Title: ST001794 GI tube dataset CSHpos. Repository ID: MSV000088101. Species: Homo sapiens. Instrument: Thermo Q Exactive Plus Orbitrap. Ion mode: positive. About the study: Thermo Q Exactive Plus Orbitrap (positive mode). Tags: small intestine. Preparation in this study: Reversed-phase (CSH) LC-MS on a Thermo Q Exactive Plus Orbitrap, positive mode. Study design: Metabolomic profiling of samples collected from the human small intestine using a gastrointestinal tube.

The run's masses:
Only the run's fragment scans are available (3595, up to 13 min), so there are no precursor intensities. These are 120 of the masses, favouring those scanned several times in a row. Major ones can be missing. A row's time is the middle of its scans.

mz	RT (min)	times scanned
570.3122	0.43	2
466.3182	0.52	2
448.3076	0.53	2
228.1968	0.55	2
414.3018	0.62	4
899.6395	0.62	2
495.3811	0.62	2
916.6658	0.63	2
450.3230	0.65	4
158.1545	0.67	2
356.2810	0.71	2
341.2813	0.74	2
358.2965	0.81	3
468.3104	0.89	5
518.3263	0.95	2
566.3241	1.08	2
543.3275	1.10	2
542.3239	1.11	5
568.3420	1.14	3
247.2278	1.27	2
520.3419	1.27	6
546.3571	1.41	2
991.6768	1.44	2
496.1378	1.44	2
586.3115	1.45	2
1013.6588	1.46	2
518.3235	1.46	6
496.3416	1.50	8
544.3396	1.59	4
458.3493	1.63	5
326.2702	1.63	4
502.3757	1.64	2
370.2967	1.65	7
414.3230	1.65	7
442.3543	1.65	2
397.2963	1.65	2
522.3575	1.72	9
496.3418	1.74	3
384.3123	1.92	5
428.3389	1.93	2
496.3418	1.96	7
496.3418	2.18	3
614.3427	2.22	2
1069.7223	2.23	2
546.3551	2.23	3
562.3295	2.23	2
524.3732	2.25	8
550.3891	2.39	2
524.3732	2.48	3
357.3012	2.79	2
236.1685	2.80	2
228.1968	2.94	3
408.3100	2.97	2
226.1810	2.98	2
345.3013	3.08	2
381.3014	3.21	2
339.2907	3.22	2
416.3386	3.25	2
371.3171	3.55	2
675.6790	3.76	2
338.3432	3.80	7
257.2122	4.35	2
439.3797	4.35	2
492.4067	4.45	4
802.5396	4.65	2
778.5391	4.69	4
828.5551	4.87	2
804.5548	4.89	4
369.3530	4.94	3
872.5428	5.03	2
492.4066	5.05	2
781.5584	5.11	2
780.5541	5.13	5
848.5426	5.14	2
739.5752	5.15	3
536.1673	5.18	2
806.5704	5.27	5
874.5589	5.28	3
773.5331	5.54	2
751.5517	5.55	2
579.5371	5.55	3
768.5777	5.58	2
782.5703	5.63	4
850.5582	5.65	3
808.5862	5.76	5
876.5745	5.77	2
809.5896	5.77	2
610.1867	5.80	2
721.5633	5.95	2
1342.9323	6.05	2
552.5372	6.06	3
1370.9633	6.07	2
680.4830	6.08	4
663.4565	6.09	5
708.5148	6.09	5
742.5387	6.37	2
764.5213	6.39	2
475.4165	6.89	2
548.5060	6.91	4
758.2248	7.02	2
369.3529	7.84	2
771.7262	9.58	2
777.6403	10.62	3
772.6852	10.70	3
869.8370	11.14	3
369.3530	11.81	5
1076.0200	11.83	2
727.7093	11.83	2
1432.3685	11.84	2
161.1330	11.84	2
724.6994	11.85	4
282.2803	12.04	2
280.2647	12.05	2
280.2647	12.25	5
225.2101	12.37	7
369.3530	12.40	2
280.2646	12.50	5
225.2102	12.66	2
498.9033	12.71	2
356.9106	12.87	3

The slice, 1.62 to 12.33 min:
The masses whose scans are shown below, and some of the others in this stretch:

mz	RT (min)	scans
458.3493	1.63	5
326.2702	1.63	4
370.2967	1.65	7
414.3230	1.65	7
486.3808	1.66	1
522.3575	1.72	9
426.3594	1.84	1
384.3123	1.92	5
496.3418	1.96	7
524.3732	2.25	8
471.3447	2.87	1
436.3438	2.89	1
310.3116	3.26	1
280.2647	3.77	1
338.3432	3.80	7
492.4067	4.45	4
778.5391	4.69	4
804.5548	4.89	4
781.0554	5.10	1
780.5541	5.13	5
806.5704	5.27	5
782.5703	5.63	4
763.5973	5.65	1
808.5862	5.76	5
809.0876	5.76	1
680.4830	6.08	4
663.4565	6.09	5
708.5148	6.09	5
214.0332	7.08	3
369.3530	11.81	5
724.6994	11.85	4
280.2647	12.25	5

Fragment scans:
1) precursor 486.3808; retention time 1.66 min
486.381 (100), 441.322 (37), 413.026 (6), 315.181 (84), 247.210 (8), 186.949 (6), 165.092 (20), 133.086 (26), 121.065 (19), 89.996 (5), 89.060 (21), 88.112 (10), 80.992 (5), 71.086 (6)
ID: Precursor loses C2H7N to 441.322. Fragment formulas: 441.322 C25H45O6+, 315.181 C16H27O6+, 165.092 C10H13O2+. C27H52NO6+; most likely C27H48O6 as [M+NH4]+. No structure assigned. Confidence 0.90.

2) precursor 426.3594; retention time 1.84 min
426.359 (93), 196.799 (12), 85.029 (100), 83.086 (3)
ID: Best ion formula, uncertain: C25H48NO4+. Confidence 0.85. Class: Fatty Acyls.

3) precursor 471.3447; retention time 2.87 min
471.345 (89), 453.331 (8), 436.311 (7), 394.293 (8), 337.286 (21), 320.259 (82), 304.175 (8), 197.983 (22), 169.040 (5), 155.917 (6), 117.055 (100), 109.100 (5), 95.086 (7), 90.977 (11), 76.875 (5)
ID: C25H47N2O6+; most likely C25H46N2O6 as [M+H]+. No structure assigned. This ion alone may not settle the call. Confidence 0.81.

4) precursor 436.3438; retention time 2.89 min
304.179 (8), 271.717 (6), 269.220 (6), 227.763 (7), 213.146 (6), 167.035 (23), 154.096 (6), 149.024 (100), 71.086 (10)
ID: Assigned ions: 167.035 C8H7O4+, 149.024 C8H5O3+, 71.086 C5H11+. C26H46NO4+; most likely C26H42O4 as [M+NH4]+. No structure assigned. Confidence 0.91. Class: Benzene and substituted derivatives.
Candidates for C26H42O4 [M+NH4]+, with the chance of each: Dinonyl phthalate, CCCCCCCCCOC(=O)c1ccccc1C(=O)OCCCCCCCCC: 0.11; Octyl decyl phthalate, CCCCCCCCCCOC(=O)c1ccccc1C(=O)OCCCCCCCC: 0.05; 1-O-heptyl 2-O-undecyl benzene-1,2-dicarboxylate, CCCCCCCCCCCOC(=O)c1ccccc1C(=O)OCCCCCCC: 0.04; bis(2-ethylheptyl) benzene-1,2-dicarboxylate, CCCCCC(CC)COC(=O)c1ccccc1C(=O)OCC(CC)CCCCC: 0.03; not listed: 0.77

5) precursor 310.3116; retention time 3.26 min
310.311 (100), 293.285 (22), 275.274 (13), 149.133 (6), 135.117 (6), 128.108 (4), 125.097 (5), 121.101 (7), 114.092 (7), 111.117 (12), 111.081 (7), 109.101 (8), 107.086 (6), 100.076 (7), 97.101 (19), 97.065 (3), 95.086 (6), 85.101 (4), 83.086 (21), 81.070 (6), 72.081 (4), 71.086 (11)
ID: Precursor loses NH3 to 293.285, H2O + NH3 to 275.274. Fragments: 293.285 C20H37O+, 275.274 C20H35+, 97.101 C7H13+, 83.086 C6H11+. C20H40NO+; most likely C20H39NO as [M+H]+. No structure assigned. Confidence 0.81.

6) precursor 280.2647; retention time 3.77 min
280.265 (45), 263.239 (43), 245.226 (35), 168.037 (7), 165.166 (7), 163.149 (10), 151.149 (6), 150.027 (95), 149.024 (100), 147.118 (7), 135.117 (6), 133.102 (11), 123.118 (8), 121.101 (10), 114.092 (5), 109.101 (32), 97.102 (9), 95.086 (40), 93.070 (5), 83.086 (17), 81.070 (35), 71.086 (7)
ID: Precursor loses NH3 to 263.239, H2O + NH3 to 245.226. Fragments: 263.239 C18H31O+, 95.086 C7H11+. The ion is C18H34NO+. Confidence 0.97.

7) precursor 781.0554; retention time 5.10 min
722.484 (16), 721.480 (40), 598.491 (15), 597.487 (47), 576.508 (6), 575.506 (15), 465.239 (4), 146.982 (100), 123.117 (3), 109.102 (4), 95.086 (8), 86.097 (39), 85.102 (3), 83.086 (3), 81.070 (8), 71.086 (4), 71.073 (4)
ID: Small ions: 95.086 C7H11+, 86.097 C5H12N+, 81.070 C6H9+.

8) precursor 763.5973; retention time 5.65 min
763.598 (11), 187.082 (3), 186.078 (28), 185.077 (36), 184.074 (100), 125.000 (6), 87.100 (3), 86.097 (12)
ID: Assigned ions: 184.074 C5H15NO4P+, 86.097 C5H12N+. Best ion formula, uncertain: C41H84N2O8P+. Confidence 0.68.

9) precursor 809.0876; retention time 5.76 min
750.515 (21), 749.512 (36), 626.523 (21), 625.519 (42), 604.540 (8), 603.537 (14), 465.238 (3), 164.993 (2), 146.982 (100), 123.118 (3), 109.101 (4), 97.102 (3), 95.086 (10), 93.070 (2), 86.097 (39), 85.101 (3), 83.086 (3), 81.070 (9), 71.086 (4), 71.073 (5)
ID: Small ions: 95.086 C7H11+, 86.097 C5H12N+, 81.070 C6H9+. Often a marker: 86.097 (leucine or isoleucine immonium); isomers are possible.

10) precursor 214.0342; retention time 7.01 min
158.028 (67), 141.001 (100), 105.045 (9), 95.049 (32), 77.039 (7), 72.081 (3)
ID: Unassigned.

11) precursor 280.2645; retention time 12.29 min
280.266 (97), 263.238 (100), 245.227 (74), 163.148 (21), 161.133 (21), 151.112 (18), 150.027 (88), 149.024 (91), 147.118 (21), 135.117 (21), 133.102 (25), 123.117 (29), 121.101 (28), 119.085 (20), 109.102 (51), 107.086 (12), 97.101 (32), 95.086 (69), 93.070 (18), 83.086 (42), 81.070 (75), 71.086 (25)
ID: Precursor loses NH3 to 263.238, H2O + NH3 to 245.227. Assigned ions: 263.238 C18H31O+, 245.227 C18H29+, 81.070 C6H9+. Tentatively the lipid FA 18:2 amide (C18H33NO, [M+H]+). Confidence 0.60.

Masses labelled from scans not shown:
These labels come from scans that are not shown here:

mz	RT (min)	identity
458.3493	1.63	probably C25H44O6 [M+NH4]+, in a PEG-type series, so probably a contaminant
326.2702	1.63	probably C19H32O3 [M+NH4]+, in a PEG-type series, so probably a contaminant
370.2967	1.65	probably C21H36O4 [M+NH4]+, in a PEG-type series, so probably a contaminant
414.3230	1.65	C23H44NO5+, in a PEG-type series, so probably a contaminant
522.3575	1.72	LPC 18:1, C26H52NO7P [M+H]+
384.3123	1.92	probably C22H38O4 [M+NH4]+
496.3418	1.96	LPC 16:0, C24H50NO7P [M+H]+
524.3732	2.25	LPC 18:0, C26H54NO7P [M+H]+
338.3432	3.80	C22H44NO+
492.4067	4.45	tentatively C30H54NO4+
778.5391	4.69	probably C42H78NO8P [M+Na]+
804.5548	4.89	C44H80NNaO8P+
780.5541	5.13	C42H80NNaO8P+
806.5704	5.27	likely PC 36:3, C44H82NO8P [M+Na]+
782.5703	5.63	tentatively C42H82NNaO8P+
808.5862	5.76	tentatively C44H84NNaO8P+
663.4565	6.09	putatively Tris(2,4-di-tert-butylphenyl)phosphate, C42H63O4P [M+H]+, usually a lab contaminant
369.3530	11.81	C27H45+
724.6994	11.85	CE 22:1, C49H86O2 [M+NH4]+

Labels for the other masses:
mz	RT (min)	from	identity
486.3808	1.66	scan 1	probably C27H48O6 [M+NH4]+
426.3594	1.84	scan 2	tentatively C25H48NO4+
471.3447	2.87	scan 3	probably C25H46N2O6 [M+H]+
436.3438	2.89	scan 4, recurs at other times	probably C26H42O4 [M+NH4]+ (perhaps background, or a peak's tail)
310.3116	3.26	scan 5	probably C20H39NO [M+H]+
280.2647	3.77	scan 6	C18H34NO+
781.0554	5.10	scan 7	unassigned
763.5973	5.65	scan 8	tentatively C41H84N2O8P+
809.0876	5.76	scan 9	unassigned
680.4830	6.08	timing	probably [M+NH4]+ of the molecule that gives 663.4565 (putatively Tris(2,4-di-tert-butylphenyl)phosphate), usually a lab contaminant
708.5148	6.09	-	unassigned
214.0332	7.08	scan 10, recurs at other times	unassigned (perhaps background, or a peak's tail)
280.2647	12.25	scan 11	tentatively FA 18:2 amide, C18H33NO [M+H]+

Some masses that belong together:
- At 6.09 min, 2 masses probably come from one molecule, putatively Tris(2,4-di-tert-butylphenyl)phosphate (C42H63O4P), usually a lab contaminant: 663.4565 [M+H]+ and 680.4830 [M+NH4]+.